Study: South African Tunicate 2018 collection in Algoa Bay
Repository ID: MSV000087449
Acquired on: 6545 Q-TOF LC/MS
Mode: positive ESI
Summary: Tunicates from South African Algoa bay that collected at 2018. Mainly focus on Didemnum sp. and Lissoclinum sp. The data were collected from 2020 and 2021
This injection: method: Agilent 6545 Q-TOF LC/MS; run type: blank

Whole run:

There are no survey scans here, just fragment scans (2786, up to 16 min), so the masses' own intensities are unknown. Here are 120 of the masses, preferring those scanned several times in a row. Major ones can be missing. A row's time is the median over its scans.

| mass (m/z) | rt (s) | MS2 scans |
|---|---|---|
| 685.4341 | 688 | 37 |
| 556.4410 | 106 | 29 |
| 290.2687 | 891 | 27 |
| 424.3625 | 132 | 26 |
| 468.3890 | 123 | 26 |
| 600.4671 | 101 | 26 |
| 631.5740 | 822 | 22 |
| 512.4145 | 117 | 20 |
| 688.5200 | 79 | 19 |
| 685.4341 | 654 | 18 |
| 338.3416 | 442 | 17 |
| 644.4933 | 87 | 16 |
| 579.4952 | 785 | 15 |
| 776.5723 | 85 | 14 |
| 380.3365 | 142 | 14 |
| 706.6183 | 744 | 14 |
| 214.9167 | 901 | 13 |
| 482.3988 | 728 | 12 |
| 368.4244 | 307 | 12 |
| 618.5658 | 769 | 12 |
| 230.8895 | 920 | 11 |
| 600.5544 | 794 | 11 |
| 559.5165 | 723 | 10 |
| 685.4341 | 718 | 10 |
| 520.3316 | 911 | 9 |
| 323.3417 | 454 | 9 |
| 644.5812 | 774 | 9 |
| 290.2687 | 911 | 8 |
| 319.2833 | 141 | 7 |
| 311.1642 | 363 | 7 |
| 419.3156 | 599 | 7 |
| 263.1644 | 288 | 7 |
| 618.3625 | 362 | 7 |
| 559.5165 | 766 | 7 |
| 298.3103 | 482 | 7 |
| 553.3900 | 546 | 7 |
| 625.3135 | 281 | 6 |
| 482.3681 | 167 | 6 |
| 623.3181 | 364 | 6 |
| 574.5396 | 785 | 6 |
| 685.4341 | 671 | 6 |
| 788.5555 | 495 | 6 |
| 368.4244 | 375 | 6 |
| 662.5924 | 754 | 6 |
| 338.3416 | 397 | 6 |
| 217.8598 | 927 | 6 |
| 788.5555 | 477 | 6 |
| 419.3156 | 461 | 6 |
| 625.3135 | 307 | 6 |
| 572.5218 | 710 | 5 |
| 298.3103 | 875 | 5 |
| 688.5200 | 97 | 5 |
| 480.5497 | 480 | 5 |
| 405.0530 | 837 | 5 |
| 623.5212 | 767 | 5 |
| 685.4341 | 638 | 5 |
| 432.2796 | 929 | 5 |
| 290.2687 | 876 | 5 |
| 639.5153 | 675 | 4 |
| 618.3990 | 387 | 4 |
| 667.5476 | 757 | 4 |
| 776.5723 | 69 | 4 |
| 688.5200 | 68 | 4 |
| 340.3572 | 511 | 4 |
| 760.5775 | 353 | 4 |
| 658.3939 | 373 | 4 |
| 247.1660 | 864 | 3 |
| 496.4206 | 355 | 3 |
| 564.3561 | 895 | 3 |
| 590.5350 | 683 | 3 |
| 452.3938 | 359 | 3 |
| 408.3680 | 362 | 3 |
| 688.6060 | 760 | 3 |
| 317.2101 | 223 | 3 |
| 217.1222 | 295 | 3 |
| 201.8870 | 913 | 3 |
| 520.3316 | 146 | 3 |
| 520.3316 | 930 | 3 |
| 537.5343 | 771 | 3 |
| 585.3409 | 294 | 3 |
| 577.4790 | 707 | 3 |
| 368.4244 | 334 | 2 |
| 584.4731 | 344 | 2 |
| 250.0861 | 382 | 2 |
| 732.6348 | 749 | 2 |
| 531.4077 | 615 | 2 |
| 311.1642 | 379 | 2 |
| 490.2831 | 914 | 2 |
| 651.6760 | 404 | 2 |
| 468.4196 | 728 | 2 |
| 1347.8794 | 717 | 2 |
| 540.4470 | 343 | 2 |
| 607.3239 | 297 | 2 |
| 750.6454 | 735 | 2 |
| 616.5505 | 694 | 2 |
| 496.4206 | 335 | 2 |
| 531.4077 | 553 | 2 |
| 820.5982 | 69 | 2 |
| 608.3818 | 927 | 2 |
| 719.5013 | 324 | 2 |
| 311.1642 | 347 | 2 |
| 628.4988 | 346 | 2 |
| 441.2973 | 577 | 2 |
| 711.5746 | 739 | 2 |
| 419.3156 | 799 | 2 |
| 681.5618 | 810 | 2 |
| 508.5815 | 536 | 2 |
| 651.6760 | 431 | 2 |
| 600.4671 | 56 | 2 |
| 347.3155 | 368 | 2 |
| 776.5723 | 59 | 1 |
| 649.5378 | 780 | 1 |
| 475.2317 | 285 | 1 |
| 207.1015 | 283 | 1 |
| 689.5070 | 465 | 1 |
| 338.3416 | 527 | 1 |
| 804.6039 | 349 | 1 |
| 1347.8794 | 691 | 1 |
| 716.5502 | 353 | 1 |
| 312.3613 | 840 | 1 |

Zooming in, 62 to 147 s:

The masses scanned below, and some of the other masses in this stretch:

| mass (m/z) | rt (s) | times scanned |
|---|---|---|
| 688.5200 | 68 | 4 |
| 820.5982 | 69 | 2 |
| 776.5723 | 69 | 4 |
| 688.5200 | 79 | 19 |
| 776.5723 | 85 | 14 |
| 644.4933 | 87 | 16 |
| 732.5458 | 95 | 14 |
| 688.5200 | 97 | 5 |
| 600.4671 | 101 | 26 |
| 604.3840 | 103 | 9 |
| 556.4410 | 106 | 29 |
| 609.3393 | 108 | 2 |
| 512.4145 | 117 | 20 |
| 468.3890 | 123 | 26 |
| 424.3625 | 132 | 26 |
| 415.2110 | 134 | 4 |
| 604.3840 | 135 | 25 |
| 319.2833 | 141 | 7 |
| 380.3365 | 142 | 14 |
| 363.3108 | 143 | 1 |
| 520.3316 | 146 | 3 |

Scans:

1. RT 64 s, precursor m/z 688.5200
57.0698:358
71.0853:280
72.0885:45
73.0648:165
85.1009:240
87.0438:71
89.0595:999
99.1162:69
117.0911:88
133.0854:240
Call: C34H74NO12+; most likely C34H70O12 as [M+NH4]+. No structure assigned.
Peaks:
  57.0698 C4H9+
  71.0853 C5H11+
  73.0648 C4H9O+
  85.1009 C6H13+
  87.0438 C4H7O2+
  89.0595 C4H9O2+
  99.1162 C7H15+
  117.0911 C6H13O2+
  133.0854 C6H13O3+

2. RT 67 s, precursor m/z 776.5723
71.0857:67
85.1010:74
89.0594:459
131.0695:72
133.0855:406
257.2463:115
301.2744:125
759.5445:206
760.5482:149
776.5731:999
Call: Tentatively CCCCCCCCCCCCOCCOCCOCCOCCOCCOCCOCCOCCOCCOCCOCCOCCOCCO or a related isomer (C38H78O14, [M+NH4]+).
Peaks:
  71.0857 C5H11+
  85.1010 C6H13+
  89.0594 C4H9O2+
  131.0695 C6H11O3+
  133.0855 C6H13O3+
  257.2463 C16H33O2+
  301.2744 C18H37O3+
  759.5445 C38H79O14+ (loss of NH3)
  776.5731 precursor
Structure candidates for C38H78O14 [M+NH4]+, most likely first:
  CCCCCCCCCCCCOCCOCCOCCOCCOCCOCCOCCOCCOCCOCCOCCOCCOCCO: 20%
  something else: 80%

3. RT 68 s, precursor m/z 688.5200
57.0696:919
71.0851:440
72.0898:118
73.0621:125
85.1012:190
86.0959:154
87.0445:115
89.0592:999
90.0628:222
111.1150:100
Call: C34H74NO12+; most likely C34H70O12 as [M+NH4]+. No structure assigned.
Peaks:
  57.0696 C4H9+
  71.0851 C5H11+
  85.1012 C6H13+
  87.0445 C4H7O2+
  89.0592 C4H9O2+

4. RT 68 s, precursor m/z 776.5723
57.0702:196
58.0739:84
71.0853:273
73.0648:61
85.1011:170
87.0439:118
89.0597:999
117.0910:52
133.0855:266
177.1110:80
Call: C38H82NO14+; most likely C38H78O14 as [M+NH4]+. No structure assigned.
Peaks:
  57.0702 C4H9+
  71.0853 C5H11+
  73.0648 C4H9O+
  85.1011 C6H13+
  87.0439 C4H7O2+
  89.0597 C4H9O2+
  117.0910 C6H13O2+
  133.0855 C6H13O3+

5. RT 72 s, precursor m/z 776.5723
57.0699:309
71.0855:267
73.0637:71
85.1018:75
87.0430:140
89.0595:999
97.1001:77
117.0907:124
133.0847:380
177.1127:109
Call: C38H82NO14+; most likely C38H78O14 as [M+NH4]+. No structure assigned.
Peaks:
  57.0699 C4H9+
  71.0855 C5H11+
  85.1018 C6H13+
  89.0595 C4H9O2+
  117.0907 C6H13O2+
  177.1127 C8H17O4+

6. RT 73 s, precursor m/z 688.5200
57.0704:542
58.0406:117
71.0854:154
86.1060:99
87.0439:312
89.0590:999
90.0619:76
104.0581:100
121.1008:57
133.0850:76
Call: C34H74NO12+; most likely C34H70O12 as [M+NH4]+. No structure assigned.
Peaks:
  57.0704 C4H9+
  71.0854 C5H11+
  87.0439 C4H7O2+
  89.0590 C4H9O2+
  121.1008 C9H13+
  133.0850 C6H13O3+

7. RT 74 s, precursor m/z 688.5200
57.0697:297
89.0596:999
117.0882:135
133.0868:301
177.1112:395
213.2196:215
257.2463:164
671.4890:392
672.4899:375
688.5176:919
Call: Ion formula C34H74NO12+; adduct and structure open. Likely class: Organooxygen compounds.
Peaks:
  57.0697 C4H9+
  89.0596 C4H9O2+
  133.0868 C6H13O3+
  177.1112 C8H17O4+
  257.2463 C16H33O2+
  672.4899 C33H70NO12+ (loss of CH4)
  688.5176 precursor

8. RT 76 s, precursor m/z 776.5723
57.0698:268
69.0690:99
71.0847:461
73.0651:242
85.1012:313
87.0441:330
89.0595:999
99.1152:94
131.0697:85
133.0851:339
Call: C38H82NO14+; most likely C38H78O14 as [M+NH4]+. No structure assigned.
Peaks:
  57.0698 C4H9+
  69.0690 C5H9+
  71.0847 C5H11+
  73.0651 C4H9O+
  85.1012 C6H13+
  87.0441 C4H7O2+
  89.0595 C4H9O2+
  131.0697 C6H11O3+
  133.0851 C6H13O3+

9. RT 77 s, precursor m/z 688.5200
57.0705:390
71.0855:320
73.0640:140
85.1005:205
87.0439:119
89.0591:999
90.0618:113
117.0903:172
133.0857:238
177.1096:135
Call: C34H74NO12+; most likely C34H70O12 as [M+NH4]+. No structure assigned.
Peaks:
  57.0705 C4H9+
  71.0855 C5H11+
  73.0640 C4H9O+
  85.1005 C6H13+
  87.0439 C4H7O2+
  89.0591 C4H9O2+
  117.0903 C6H13O2+
  133.0857 C6H13O3+

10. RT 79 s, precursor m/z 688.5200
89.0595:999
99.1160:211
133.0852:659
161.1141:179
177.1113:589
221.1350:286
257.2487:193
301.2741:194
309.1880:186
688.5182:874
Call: C34H74NO12+; most likely C34H70O12 as [M+NH4]+. No structure assigned.
Peaks:
  89.0595 C4H9O2+
  99.1160 C7H15+
  133.0852 C6H13O3+
  177.1113 C8H17O4+
  257.2487 C16H33O2+
  301.2741 C18H37O3+
  688.5182 precursor
Structure candidates for C34H70O12 [M+NH4]+, most likely first:
  CCCCCCCCCCCCOCCOCCOCCOCCOCCOCCOCCOCCOCCOCCOCCO: 40%
  CCCCCCCOCCOCCOCCOCCOCCOCCOCCOCCOCCOCCOCCOCCCCC: 10%
  CCCCCCCCCOCCOCCOCCOCCOCCOCCOCCOCCOCCOCCOCCOCCC: 3%
  something else: 47%

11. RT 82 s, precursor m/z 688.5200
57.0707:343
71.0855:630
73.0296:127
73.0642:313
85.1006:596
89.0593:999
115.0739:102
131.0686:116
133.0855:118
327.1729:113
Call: C34H74NO12+; most likely C34H70O12 as [M+NH4]+. No structure assigned.
Peaks:
  57.0707 C4H9+
  71.0855 C5H11+
  73.0642 C4H9O+
  85.1006 C6H13+
  89.0593 C4H9O2+
  133.0855 C6H13O3+

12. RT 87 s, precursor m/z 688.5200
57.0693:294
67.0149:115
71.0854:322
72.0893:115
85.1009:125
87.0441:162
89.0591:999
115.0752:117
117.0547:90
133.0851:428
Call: C34H74NO12+; most likely C34H70O12 as [M+NH4]+. No structure assigned. Likely class: Organooxygen compounds.
Peaks:
  57.0693 C4H9+
  71.0854 C5H11+
  85.1009 C6H13+
  87.0441 C4H7O2+
  89.0591 C4H9O2+
  115.0752 C6H11O2+
  117.0547 C5H9O3+
  133.0851 C6H13O3+

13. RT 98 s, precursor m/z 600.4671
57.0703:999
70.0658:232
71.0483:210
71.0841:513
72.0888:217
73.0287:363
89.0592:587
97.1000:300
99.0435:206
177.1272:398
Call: Ion formula C30H66NO10+; adduct and structure open.
Peaks:
  57.0703 C4H9+
  71.0483 C4H7O+
  73.0287 C3H5O2+
  89.0592 C4H9O2+
  99.0435 C5H7O2+
  177.1272 C12H17O+

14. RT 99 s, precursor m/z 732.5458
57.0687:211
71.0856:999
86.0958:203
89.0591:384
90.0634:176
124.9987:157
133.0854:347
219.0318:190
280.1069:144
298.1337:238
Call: Ion formula C36H78NO13+; adduct and structure open.
Peaks:
  71.0856 C5H11+
  89.0591 C4H9O2+
  133.0854 C6H13O3+

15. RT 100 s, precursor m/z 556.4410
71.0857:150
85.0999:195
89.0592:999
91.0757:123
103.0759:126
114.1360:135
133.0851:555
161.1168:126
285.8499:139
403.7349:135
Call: C28H62NO9+; most likely C28H58O9 as [M+NH4]+. No structure assigned.
Peaks:
  71.0857 C5H11+
  89.0592 C4H9O2+
  91.0757 C4H11O2+
  103.0759 C5H11O2+
  133.0851 C6H13O3+
  161.1168 C8H17O3+
Structure candidates for C28H58O9 [M+NH4]+, most likely first:
  Octaethylene glycol monododecyl ether, CCCCCCCCCCCCOCCOCCOCCOCCOCCOCCOCCOCCO: 50%
  something else: 50%

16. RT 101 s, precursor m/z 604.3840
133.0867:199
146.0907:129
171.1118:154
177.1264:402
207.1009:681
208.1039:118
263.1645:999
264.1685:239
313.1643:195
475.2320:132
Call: [M+NH4]+ of C34H50O8; best candidate, uncertain: Cc1cc(CCC(=O)OCCOCCOCCOC(=O)CCc2cc(C)c(O)c(C(C)(C)C)c2)cc(C(C)(C)C)c1O. Likely class: Benzene and substituted derivatives.
Peaks:
  177.1264 C12H17O+
  207.1009 C12H15O3+
  263.1645 C16H23O3+
  313.1643 C16H25O6+
  475.2320 C26H35O8+
Structure candidates for C34H50O8 [M+NH4]+, most likely first:
  Cc1cc(CCC(=O)OCCOCCOCCOC(=O)CCc2cc(C)c(O)c(C(C)(C)C)c2)cc(C(C)(C)C)c1O: 69%
  Cc1cc(O)c(C(C)(C)C)cc1CCC(=O)OCCOCCOCCOC(=O)CCc1cc(C(C)(C)C)c(O)cc1C: 5%
  something else: 26%

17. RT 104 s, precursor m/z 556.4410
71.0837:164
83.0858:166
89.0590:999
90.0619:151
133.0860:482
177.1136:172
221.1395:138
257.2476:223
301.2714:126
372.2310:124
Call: C28H62NO9+; most likely C28H58O9 as [M+NH4]+. No structure assigned. Likely class: Organooxygen compounds.
Peaks:
  83.0858 C6H11+
  89.0590 C4H9O2+
  133.0860 C6H13O3+
  257.2476 C16H33O2+
Structure candidates for C28H58O9 [M+NH4]+, most likely first:
  Octaethylene glycol monododecyl ether, CCCCCCCCCCCCOCCOCCOCCOCCOCCOCCOCCOCCO: 50%
  CCCCCCOCCOCCOCCOCCOCCOCCOCCOCCOCCCCCC: 4%
  something else: 46%

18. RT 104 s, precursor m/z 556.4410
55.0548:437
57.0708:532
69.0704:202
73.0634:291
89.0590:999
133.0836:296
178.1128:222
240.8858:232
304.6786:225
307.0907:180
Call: C28H62NO9+; most likely C28H58O9 as [M+NH4]+. No structure assigned. Likely class: Organooxygen compounds.
Peaks:
  55.0548 C4H7+
  57.0708 C4H9+
  69.0704 C5H9+
  89.0590 C4H9O2+
Structure candidates for C28H58O9 [M+NH4]+, most likely first:
  Octaethylene glycol monododecyl ether, CCCCCCCCCCCCOCCOCCOCCOCCOCCOCCOCCOCCO: 45%
  something else: 55%

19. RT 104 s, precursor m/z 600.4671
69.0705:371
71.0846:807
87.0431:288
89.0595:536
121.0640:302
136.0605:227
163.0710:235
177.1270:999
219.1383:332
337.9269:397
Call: Ion formula C30H66NO10+; adduct and structure open. Likely class: Organooxygen compounds.
Peaks:
  69.0705 C5H9+
  71.0846 C5H11+
  87.0431 C4H7O2+
  89.0595 C4H9O2+
  121.0640 C8H9O+
  177.1270 C12H17O+
  219.1383 C14H19O2+

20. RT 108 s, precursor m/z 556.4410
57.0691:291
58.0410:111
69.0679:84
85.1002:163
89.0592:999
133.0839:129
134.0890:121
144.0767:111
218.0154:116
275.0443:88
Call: C28H62NO9+; most likely C28H58O9 as [M+NH4]+. No structure assigned. Likely class: Organooxygen compounds.
Peaks:
  57.0691 C4H9+
  85.1002 C6H13+
  89.0592 C4H9O2+
Structure candidates for C28H58O9 [M+NH4]+, most likely first:
  Octaethylene glycol monododecyl ether, CCCCCCCCCCCCOCCOCCOCCOCCOCCOCCOCCOCCO: 50%
  CCCCCCOCCOCCOCCOCCOCCOCCOCCOCCOCCCCCC: 5%
  something else: 45%

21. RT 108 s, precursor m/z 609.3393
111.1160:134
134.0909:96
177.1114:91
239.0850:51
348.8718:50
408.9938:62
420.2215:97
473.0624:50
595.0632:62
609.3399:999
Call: Ion formula probably C34H50NaO8+. Another ion of the same compound would help confirm this.

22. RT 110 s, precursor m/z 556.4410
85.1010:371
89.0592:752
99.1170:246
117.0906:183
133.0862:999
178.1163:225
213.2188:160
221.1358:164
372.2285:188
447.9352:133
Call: C28H62NO9+; most likely C28H58O9 as [M+NH4]+. No structure assigned. Likely class: Organooxygen compounds.
Peaks:
  85.1010 C6H13+
  89.0592 C4H9O2+
  99.1170 C7H15+
  117.0906 C6H13O2+
  133.0862 C6H13O3+
Structure candidates for C28H58O9 [M+NH4]+, most likely first:
  Octaethylene glycol monododecyl ether, CCCCCCCCCCCCOCCOCCOCCOCCOCCOCCOCCOCCO: 50%
  CCCCCCOCCOCCOCCOCCOCCOCCOCCOCCOCCCCCC: 11%
  something else: 39%

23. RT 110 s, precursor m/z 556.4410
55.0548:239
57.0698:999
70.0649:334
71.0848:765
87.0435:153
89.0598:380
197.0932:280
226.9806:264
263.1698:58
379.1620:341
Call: Ion formula C28H62NO9+; adduct and structure open.
Peaks:
  55.0548 C4H7+
  57.0698 C4H9+
  71.0848 C5H11+
  87.0435 C4H7O2+
  89.0598 C4H9O2+

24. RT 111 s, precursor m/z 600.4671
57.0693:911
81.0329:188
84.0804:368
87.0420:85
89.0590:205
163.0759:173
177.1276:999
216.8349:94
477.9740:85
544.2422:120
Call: Ion formula C30H66NO10+; adduct and structure open.
Peaks:
  57.0693 C4H9+
  81.0329 C5H5O+
  89.0590 C4H9O2+
  163.0759 C10H11O2+
  177.1276 C12H17O+

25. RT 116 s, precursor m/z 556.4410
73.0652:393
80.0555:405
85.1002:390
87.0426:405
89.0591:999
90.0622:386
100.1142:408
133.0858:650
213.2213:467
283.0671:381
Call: C28H62NO9+; most likely C28H58O9 as [M+NH4]+. No structure assigned.
Peaks:
  73.0652 C4H9O+
  85.1002 C6H13+
  89.0591 C4H9O2+
  133.0858 C6H13O3+
  213.2213 C14H29O+
Structure candidates for C28H58O9 [M+NH4]+, most likely first:
  Octaethylene glycol monododecyl ether, CCCCCCCCCCCCOCCOCCOCCOCCOCCOCCOCCOCCO: 50%
  CCCCCCOCCOCCOCCOCCOCCOCCOCCOCCOCCCCCC: 4%
  something else: 46%

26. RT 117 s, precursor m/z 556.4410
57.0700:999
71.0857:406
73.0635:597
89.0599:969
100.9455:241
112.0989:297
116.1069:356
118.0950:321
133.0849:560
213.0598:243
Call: Ion formula C28H62NO9+; adduct and structure open.
Peaks:
  57.0700 C4H9+
  71.0857 C5H11+
  89.0599 C4H9O2+
  133.0849 C6H13O3+
  213.0598 C6H13O8+

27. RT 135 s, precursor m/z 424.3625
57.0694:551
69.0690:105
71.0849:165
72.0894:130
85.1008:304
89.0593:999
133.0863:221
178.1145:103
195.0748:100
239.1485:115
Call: [M+NH4]+ of C22H46O6; probably Laureth-5, CCCCCCCCCCCCOCCOCCOCCOCCOCCO or a near isomer.
Peaks:
  57.0694 C4H9+
  69.0690 C5H9+
  71.0849 C5H11+
  85.1008 C6H13+
  239.1485 C10H23O6+
Structure candidates for C22H46O6 [M+NH4]+, most likely first:
  Laureth-5, CCCCCCCCCCCCOCCOCCOCCOCCOCCO: 44%
  something else: 56%

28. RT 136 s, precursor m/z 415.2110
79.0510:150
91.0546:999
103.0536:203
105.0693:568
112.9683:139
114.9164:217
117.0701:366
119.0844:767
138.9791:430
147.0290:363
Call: Ion formula C24H31O6+; adduct and structure open.
Peaks:
  91.0546 C7H7+
  103.0536 C8H7+
  105.0693 C8H9+
  117.0701 C9H9+
  147.0290 C5H7O5+
Structure candidates for C24H32O7 [M+H-H2O]+, most likely first:
  Schizandrin, COc1cc2c(c(OC)c1OC)-c1c(cc(OC)c(OC)c1OC)CC(C)(O)C(C)C2: 11%
  something else: 89%

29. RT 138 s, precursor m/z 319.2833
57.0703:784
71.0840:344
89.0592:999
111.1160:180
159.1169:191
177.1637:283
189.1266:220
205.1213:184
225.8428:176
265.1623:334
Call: Fragments with one fitting formula: 111.1160 C8H15+, 89.0592 C4H9O2+, 57.0703 C4H9+. Possible markers: 89.0592 (polyethylene glycol unit).

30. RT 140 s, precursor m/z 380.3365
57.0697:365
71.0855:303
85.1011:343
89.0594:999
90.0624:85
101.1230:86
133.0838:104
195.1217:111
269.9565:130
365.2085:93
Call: [M+NH4]+ of C20H42O5: 3,6,9,12-Tetraoxatetracosan-1-ol, CCCCCCCCCCCCOCCOCCOCCOCCO, or an isomer much like it. Likely class: Organooxygen compounds.
Peaks:
  57.0697 C4H9+
  71.0855 C5H11+
  85.1011 C6H13+
  195.1217 C8H19O5+
Structure candidates for C20H42O5 [M+NH4]+, most likely first:
  3,6,9,12-Tetraoxatetracosan-1-ol, CCCCCCCCCCCCOCCOCCOCCOCCO: 39%
  2-[2-[2-[2-(5-methylundecoxy)ethoxy]ethoxy]ethoxy]ethanol, CCCCCCC(C)CCCCOCCOCCOCCOCCO: 5%
  something else: 56%

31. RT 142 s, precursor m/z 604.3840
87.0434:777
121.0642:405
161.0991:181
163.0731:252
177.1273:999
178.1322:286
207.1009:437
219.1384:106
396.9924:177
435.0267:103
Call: Tentatively Cc1cc(CCC(=O)OCCOCCOCCOC(=O)CCc2cc(C)c(O)c(C(C)(C)C)c2)cc(C(C)(C)C)c1O or a related isomer (C34H50O8, [M+NH4]+). A better scan would help confirm this.
Peaks:
  87.0434 C4H7O2+
  121.0642 C8H9O+
  177.1273 C12H17O+
  207.1009 C12H15O3+
  219.1384 C14H19O2+
Structure candidates for C34H50O8 [M+NH4]+, most likely first:
  Cc1cc(CCC(=O)OCCOCCOCCOC(=O)CCc2cc(C)c(O)c(C(C)(C)C)c2)cc(C(C)(C)C)c1O: 36%
  something else: 64%

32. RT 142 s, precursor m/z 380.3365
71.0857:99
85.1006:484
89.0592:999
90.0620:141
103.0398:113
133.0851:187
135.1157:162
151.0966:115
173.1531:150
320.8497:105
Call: Tentatively 3,6,9,12-Tetraoxatetracosan-1-ol, CCCCCCCCCCCCOCCOCCOCCOCCO or a related isomer (C20H42O5, [M+NH4]+).
Peaks:
  71.0857 C5H11+
  85.1006 C6H13+
  103.0398 C4H7O3+
  151.0966 C6H15O4+
  173.1531 C10H21O2+
Structure candidates for C20H42O5 [M+NH4]+, most likely first:
  3,6,9,12-Tetraoxatetracosan-1-ol, CCCCCCCCCCCCOCCOCCOCCOCCO: 40%
  2-[2-[2-[2-(4-methylundecoxy)ethoxy]ethoxy]ethoxy]ethanol, CCCCCCCC(C)CCCOCCOCCOCCOCCO: 5%
  something else: 55%

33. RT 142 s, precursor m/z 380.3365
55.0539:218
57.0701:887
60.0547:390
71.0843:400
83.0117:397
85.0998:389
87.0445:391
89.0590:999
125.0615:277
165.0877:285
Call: Tentatively 3,6,9,12-Tetraoxatetracosan-1-ol, CCCCCCCCCCCCOCCOCCOCCOCCO or a related isomer (C20H42O5, [M+NH4]+). A better scan would help confirm this.
Peaks:
  55.0539 C4H7+
  57.0701 C4H9+
  83.0117 C4H3O2+
  87.0445 C4H7O2+

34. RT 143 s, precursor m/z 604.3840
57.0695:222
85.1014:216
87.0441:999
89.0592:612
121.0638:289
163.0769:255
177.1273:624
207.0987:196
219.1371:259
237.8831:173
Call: [M+NH4]+ of C34H50O8; probably Cc1cc(CCC(=O)OCCOCCOCCOC(=O)CCc2cc(C)c(O)c(C(C)(C)C)c2)cc(C(C)(C)C)c1O or a near isomer.
Peaks:
  57.0695 C4H9+
  85.1014 C6H13+
  87.0441 C4H7O2+
  121.0638 C8H9O+
  177.1273 C12H17O+
  219.1371 C14H19O2+
Structure candidates for C34H50O8 [M+NH4]+, most likely first:
  Cc1cc(CCC(=O)OCCOCCOCCOC(=O)CCc2cc(C)c(O)c(C(C)(C)C)c2)cc(C(C)(C)C)c1O: 43%
  something else: 57%

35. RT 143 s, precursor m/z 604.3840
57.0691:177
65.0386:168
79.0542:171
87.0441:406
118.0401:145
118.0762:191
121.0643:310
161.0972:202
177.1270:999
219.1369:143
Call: Ion formula probably C34H54NO8+.
Peaks:
  57.0691 C4H9+
  65.0386 C5H5+
  79.0542 C6H7+
  87.0441 C4H7O2+
  121.0643 C8H9O+
  177.1270 C12H17O+
  219.1369 C14H19O2+
Structure candidates for C34H50O8 [M+NH4]+, most likely first:
  Cc1cc(CCC(=O)OCCOCCOCCOC(=O)CCc2cc(C)c(O)c(C(C)(C)C)c2)cc(C(C)(C)C)c1O: 31%
  something else: 69%

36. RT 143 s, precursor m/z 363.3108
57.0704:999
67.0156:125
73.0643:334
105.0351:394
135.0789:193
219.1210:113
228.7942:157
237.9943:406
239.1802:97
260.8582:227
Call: Ion formula probably C20H43O5+.

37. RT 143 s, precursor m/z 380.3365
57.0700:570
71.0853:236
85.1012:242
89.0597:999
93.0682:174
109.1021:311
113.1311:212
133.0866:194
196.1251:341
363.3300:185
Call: Tentatively 3,6,9,12-Tetraoxatetracosan-1-ol, CCCCCCCCCCCCOCCOCCOCCOCCO or a related isomer (C20H42O5, [M+NH4]+).
Peaks:
  57.0700 C4H9+
  71.0853 C5H11+
  85.1012 C6H13+
  109.1021 C8H13+
Structure candidates for C20H42O5 [M+NH4]+, most likely first:
  3,6,9,12-Tetraoxatetracosan-1-ol, CCCCCCCCCCCCOCCOCCOCCOCCO: 43%
  something else: 57%

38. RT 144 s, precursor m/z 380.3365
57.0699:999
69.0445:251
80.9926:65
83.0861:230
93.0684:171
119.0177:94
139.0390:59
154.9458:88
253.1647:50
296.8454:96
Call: Tentatively 3,6,9,12-Tetraoxatetracosan-1-ol, CCCCCCCCCCCCOCCOCCOCCOCCO or a related isomer (C20H42O5, [M+NH4]+). A better scan would help confirm this.
Peaks:
  57.0699 C4H9+
  83.0861 C6H11+

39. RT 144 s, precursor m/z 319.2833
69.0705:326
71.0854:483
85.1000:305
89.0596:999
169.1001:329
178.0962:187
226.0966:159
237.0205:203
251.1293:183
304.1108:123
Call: Fragments with one fitting formula: 89.0596 C4H9O2+, 71.0854 C5H11+, 69.0705 C5H9+. Possible markers: 89.0596 (polyethylene glycol unit).

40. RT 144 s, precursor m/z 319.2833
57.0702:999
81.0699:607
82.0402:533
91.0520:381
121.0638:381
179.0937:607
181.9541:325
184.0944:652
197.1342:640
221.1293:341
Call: Ion formula probably C18H39O4+. This spectrum alone may not be enough to confirm it. Much of the strong signal is not assigned to this ion.

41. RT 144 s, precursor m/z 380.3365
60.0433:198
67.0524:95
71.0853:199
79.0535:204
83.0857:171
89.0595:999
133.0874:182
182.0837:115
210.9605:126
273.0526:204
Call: [M+NH4]+ of C20H42O5; probably 3,6,9,12-Tetraoxatetracosan-1-ol, CCCCCCCCCCCCOCCOCCOCCOCCO or a near isomer.
Peaks:
  71.0853 C5H11+
  79.0535 C6H7+
  83.0857 C6H11+

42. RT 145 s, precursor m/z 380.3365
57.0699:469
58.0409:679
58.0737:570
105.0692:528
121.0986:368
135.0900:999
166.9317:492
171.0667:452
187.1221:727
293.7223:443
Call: Ion formula probably C20H46NO5+. A better scan would help confirm this.

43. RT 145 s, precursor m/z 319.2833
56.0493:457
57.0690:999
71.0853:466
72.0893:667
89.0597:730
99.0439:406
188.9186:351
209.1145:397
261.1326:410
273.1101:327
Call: Fragments with one fitting formula: 89.0597 C4H9O2+, 71.0853 C5H11+, 57.0690 C4H9+, 56.0493 C3H6N+. Possible markers: 89.0597 (polyethylene glycol unit).

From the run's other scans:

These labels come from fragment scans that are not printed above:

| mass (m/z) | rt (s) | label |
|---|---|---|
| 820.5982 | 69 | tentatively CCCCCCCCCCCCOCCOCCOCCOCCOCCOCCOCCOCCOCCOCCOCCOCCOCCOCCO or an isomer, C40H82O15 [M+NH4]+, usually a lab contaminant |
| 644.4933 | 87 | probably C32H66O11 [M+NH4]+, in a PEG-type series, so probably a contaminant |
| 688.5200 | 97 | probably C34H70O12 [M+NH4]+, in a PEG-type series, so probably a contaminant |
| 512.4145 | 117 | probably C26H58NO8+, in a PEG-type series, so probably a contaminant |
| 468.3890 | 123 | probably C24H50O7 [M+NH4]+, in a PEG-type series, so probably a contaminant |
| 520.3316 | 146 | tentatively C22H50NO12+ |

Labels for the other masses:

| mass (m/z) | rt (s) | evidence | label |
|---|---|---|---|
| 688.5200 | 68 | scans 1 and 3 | probably C34H70O12 [M+NH4]+, in a PEG-type series, so probably a contaminant |
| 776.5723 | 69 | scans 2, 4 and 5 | tentatively CCCCCCCCCCCCOCCOCCOCCOCCOCCOCCOCCOCCOCCOCCOCCOCCOCCO or an isomer, C38H78O14 [M+NH4]+, usually a lab contaminant |
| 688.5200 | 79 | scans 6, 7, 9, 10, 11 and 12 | probably C34H70O12 [M+NH4]+, in a PEG-type series, so probably a contaminant |
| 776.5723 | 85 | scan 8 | probably C38H78O14 [M+NH4]+ |
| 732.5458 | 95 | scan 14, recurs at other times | C36H78NO13+ (perhaps background, or a peak's tail) |
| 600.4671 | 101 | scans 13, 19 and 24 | C30H66NO10+, in a PEG-type series, so probably a contaminant |
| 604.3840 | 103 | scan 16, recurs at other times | tentatively Cc1cc(CCC(=O)OCCOCCOCCOC(=O)CCc2cc(C)c(O)c(C(C)(C)C)c2)cc(C(C)(C)C)c1O, C34H50O8 [M+NH4]+, usually a lab contaminant (perhaps background, or a peak's tail) |
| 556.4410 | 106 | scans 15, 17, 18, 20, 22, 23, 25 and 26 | probably C28H58O9 [M+NH4]+, in a PEG-type series, so probably a contaminant |
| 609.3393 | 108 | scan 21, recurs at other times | tentatively C34H50NaO8+ (perhaps background, or a peak's tail) |
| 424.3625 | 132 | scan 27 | likely Laureth-5 or an isomer, C22H46O6 [M+NH4]+, usually a lab contaminant |
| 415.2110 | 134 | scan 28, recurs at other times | C24H31O6+ (perhaps background, or a peak's tail) |
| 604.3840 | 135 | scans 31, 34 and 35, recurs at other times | likely Cc1cc(CCC(=O)OCCOCCOCCOC(=O)CCc2cc(C)c(O)c(C(C)(C)C)c2)cc(C(C)(C)C)c1O or an isomer, C34H50O8 [M+NH4]+, usually a lab contaminant (perhaps background, or a peak's tail) |
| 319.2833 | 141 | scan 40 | tentatively C18H39O4+ (the spectrum may be mixed) |
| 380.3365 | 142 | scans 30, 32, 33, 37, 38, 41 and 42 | 3,6,9,12-Tetraoxatetracosan-1-ol or an isomer, C20H42O5 [M+NH4]+, usually a lab contaminant |
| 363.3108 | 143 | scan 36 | tentatively C20H43O5+ |